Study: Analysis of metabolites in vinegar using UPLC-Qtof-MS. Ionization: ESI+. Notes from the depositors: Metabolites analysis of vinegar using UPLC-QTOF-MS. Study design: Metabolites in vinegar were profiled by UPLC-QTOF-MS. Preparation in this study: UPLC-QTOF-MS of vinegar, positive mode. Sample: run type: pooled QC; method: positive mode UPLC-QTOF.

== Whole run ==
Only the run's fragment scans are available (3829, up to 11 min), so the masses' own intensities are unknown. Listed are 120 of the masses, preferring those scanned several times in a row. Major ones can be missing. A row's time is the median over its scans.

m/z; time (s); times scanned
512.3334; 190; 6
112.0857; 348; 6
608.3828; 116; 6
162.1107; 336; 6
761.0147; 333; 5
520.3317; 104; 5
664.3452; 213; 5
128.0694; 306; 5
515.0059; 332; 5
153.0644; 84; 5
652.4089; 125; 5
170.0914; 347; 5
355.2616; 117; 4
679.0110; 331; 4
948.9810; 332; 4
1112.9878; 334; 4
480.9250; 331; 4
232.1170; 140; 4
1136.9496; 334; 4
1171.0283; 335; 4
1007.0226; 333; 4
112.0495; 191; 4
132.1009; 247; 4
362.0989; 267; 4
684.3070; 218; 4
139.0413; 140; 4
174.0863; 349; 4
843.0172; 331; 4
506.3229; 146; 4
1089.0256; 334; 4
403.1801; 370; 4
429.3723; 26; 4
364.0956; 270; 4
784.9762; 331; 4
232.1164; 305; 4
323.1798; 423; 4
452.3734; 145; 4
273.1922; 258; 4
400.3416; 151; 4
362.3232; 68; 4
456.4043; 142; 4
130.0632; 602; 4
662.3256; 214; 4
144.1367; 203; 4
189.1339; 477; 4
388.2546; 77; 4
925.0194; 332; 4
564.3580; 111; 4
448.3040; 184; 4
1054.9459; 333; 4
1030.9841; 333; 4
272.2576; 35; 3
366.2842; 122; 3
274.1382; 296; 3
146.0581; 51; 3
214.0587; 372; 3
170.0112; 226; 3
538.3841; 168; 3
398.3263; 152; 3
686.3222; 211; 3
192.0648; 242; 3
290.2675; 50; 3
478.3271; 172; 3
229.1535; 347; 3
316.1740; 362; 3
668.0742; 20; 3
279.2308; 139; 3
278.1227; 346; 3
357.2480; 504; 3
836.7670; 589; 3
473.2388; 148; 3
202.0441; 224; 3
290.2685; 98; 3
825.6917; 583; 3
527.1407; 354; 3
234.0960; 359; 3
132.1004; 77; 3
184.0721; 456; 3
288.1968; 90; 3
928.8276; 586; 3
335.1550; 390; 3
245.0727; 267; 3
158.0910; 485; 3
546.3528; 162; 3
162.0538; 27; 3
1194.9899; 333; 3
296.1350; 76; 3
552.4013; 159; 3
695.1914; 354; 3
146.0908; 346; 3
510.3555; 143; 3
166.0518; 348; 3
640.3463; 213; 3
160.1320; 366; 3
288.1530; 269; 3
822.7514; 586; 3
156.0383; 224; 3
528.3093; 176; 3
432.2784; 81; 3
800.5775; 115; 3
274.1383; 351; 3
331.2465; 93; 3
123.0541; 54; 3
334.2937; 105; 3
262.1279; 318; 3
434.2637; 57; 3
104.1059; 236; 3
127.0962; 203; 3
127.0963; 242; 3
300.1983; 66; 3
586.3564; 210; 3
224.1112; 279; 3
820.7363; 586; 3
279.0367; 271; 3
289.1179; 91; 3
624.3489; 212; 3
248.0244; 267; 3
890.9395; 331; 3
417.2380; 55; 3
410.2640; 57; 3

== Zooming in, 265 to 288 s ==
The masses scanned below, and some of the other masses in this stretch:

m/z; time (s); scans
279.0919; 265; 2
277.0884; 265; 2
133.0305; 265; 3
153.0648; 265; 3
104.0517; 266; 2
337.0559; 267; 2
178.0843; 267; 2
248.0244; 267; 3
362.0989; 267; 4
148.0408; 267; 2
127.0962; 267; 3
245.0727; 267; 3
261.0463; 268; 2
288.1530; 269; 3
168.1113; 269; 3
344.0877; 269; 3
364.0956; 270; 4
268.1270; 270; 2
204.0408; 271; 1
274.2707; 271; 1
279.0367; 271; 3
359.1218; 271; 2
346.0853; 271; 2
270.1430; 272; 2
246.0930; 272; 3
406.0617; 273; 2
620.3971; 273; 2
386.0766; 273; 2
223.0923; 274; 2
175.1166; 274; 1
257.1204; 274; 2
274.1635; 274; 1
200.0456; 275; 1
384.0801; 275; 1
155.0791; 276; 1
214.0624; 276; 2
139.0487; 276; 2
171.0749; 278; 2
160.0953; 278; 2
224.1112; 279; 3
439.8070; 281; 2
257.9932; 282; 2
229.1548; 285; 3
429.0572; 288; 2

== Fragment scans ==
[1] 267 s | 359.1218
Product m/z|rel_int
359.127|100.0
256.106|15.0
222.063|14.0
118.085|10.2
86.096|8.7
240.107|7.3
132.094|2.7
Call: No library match. Candidate ion formulas, none certain: C18H19N2O6+, score 0.34. Low-mass fragments fit 118.085 C5H12NO2+, 86.096 C5H12N+. Often a marker: 86.096 (leucine or isoleucine immonium); isomers are possible.

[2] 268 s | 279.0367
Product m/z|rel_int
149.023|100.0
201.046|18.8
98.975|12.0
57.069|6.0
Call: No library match. No confident formula. Losses from the precursor: C6H12O6 to 98.975. Low-mass fragments fit 57.069 C4H9+.

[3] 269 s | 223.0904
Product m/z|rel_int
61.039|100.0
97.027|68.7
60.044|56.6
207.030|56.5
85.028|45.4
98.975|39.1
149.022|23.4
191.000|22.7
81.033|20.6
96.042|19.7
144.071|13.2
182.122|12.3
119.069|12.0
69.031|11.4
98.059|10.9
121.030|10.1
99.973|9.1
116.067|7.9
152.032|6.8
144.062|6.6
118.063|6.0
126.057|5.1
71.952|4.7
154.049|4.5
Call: Likely formula C7H14N2O6 ([M+H]+, ion C7H15N2O6+). Class: Organooxygen compounds.
Chance of each structure for C7H14N2O6 [M+H]+:
- NC(=O)NC1OC(CO)C(O)C(O)C1O 26%
- not listed 74%
Peak formulas, by exact mass:
- 60.044 = C2H6NO+
- 69.031 = C4H5O+
- 81.033 = C5H5O+
- 85.028 = C4H5O2+
- 96.042 = C5H6NO+
- 97.027 = C5H5O2+
- 98.059 = C5H8NO+
- 119.069 = C5H11O3+
- 152.032 = C7H6NO3+

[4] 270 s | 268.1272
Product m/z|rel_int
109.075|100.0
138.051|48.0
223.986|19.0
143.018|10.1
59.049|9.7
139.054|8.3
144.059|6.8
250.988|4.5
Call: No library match. Candidate ion formulas, none certain: C12H18N3O4+, score 0.23. Low-mass fragments fit 59.049 C3H7O+.

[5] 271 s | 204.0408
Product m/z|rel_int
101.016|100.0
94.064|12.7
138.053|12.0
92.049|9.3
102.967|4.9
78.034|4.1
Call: Likely formula C6H9N3O3S ([M+H]+, ion C6H10N3O3S+). Class: Carboxylic acids and derivatives.
Chance of each structure for C6H9N3O3S [M+H]+:
- NC1=NC(C(=O)NCC(=O)O)CS1 (in silico) 14%
- not listed 86%
Peak formulas, by exact mass:
- 78.034 = C5H4N+
- 92.049 = C6H6N+
- 94.064 = C6H8N+
- 101.016 = C3H5N2S+

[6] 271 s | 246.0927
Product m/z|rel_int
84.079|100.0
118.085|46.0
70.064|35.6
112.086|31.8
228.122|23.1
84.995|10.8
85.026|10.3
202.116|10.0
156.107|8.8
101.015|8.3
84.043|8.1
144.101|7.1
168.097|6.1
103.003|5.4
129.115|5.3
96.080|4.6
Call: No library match. No confident formula. Low-mass fragments fit 118.085 C5H12NO2+, 84.079 C5H10N+, 70.064 C4H8N+. Often a marker: 84.079 (lysine or pipecolate immonium), 70.064 (proline immonium); isomers are possible.

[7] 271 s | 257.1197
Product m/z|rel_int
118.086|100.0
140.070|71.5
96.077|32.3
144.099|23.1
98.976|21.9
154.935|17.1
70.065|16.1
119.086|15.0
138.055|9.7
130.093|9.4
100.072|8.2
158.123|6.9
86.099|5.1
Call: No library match. No confident formula. Low-mass fragments fit 118.086 C5H12NO2+, 70.065 C4H8N+. Often a marker: 70.065 (proline immonium); isomers are possible.

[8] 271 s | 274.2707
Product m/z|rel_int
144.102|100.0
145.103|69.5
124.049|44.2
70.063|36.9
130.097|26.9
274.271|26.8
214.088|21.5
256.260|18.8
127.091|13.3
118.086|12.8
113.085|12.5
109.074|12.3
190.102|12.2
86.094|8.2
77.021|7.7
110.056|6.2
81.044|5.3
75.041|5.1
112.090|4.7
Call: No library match. No confident formula. Losses from the precursor: H2O to 256.260. Low-mass fragments fit 118.086 C5H12NO2+, 86.094 C5H12N+, 70.063 C4H8N+. Often a marker: 70.063 (proline immonium); isomers are possible.

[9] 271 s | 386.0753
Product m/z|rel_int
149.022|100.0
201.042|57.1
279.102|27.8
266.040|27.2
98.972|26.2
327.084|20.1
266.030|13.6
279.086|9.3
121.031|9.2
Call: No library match. Candidate ion formulas, none certain: C16H15F3N3O3S+, score 0.78. Top candidate: [M+H]+ of C16H14F3N3O3S. Assuming C16H15F3N3O3S+: fragments: 121.031 C4H9O2S+, 98.972 CHF2OS+.

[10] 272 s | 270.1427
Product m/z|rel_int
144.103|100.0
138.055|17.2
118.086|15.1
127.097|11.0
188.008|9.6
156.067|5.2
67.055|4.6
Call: The ion is C12H20N3O4+. This ion alone may not settle the call.
Peak formulas, by exact mass:
- 67.055 = C5H7+
- 118.086 = C5H12NO2+
- 138.055 = C7H8NO2+
- 144.103 = C7H14NO2+

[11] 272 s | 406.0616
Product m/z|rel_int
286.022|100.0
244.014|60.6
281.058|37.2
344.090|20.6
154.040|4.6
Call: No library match. Candidate ion formulas, none certain: C15H20NO8S2+, score 0.10.

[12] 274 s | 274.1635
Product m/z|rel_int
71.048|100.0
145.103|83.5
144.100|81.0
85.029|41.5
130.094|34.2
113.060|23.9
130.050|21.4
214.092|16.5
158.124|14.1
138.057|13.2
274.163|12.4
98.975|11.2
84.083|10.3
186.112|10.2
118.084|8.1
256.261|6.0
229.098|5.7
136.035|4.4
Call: acylcarnitine; CAR 6:1;O; C13H23NO5; [M+H]+. The places of the oxygens and of any double bond are not determined.
Peak formulas, by exact mass:
- 71.048 = C4H7O+
- 85.029 = C4H5O2+
- 113.060 = C6H9O2+
- 118.084 = C5H12NO2+
- 130.050 = C5H8NO3+
- 144.100 = C7H14NO2+
- 186.112 = C9H16NO3+
- 274.163 = precursor

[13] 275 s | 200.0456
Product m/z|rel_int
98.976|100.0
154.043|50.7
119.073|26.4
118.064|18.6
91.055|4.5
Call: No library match. Candidate ion formulas, none certain: C7H10N3O2S+, score 0.20.

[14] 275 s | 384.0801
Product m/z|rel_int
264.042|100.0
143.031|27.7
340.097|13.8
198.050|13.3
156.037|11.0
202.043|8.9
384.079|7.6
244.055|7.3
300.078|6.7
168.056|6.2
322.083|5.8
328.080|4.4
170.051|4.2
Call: Likely formula C15H20ClNO7 ([M+Na]+, ion C15H20ClNNaO7+). This ion alone may not settle the call.
Peak formulas, by exact mass:
- 143.031 = C4H8NaO4+
- 202.043 = C12H9ClN+
- 322.083 = C14H18ClNNaO4+
- 384.079 = precursor

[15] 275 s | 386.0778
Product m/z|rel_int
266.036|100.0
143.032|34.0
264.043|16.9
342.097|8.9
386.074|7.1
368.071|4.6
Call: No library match. Candidate ion formulas, none certain: C19H17NO6P+, score 0.37.

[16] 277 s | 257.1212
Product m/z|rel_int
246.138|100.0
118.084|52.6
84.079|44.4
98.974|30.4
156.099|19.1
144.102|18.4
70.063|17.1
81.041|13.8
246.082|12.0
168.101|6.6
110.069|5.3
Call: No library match. No confident formula. Low-mass fragments fit 118.084 C5H12NO2+, 84.079 C5H10N+. Often a marker: 84.079 (lysine or pipecolate immonium); isomers are possible.

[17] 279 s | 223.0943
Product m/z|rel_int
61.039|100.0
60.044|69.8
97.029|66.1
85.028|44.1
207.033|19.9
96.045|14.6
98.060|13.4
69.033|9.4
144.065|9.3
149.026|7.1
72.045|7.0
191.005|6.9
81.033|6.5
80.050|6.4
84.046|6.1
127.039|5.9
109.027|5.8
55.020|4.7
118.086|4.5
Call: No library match. No confident formula. Low-mass fragments fit 80.050 C5H6N+, 72.045 C3H6NO+, 60.044 C2H6NO+.

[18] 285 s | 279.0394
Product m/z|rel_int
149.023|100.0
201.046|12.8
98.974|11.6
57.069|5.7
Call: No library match. Candidate ion formulas, none certain: C12H11N2O4S+, score 0.14. Low-mass fragments fit 57.069 C4H9+.

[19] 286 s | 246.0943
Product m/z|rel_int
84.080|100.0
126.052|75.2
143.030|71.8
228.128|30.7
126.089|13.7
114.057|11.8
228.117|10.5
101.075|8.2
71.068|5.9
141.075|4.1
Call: Best ion formula, uncertain: C8H17NNaO6+. This ion alone may not settle the call.
Peak formulas, by exact mass:
- 84.080 = C5H10N+
- 126.052 = C4H9NNaO2+
- 143.030 = C4H8NaO4+

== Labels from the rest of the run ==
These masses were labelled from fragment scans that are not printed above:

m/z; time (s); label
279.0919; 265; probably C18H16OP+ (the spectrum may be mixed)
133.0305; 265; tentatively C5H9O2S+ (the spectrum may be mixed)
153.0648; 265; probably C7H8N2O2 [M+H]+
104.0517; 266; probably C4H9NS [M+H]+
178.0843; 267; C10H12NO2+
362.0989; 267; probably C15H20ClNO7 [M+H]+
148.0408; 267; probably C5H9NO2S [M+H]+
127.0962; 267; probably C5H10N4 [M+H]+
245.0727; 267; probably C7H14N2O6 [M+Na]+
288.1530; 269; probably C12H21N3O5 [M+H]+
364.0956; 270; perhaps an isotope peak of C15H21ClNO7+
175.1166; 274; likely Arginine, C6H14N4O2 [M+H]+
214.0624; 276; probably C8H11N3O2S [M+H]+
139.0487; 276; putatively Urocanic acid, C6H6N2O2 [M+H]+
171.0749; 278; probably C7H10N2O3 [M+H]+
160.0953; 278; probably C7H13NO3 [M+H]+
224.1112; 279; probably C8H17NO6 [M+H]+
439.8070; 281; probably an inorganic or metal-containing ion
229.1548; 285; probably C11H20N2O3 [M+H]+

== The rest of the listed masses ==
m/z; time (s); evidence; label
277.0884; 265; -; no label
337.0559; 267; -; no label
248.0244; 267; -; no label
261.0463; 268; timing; probably [M+K]+ of the molecule that gives 245.0727 (C7H14N2O6)
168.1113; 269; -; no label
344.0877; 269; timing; probably [M+H-H2O]+ of the molecule that gives 362.0989 (C15H20ClNO7)
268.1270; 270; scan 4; no label
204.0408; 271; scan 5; probably C6H9N3O3S [M+H]+
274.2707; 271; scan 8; no label
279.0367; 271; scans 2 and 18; no label
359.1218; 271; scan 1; no label
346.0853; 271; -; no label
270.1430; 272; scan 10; probably C12H20N3O4+
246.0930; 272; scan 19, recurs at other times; tentatively C8H17NNaO6+ (perhaps background, or a peak's tail)
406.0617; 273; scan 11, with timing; probably [M+2Na-H]+ of the molecule that gives 384.0801 (C15H20ClNO7)
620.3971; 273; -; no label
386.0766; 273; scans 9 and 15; no label
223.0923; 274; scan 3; probably C7H14N2O6 [M+H]+
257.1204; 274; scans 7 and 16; no label
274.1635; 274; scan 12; CAR 6:1;O, C13H23NO5 [M+H]+
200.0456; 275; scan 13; no label
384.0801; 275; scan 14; probably C15H20ClNO7 [M+Na]+
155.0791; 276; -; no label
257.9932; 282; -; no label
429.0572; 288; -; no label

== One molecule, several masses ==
- At 267 s, 2 masses probably come from one molecule, C15H20ClNO7: 362.0989 [M+H]+ and 344.0877 [M+H-H2O]+.
- At 267 s, 2 masses probably come from one molecule, C7H14N2O6: 245.0727 [M+Na]+ and 261.0463 [M+K]+.
- At 275 s, 2 masses probably come from one molecule, C15H20ClNO7: 384.0801 [M+Na]+ and 406.0617 [M+2Na-H]+.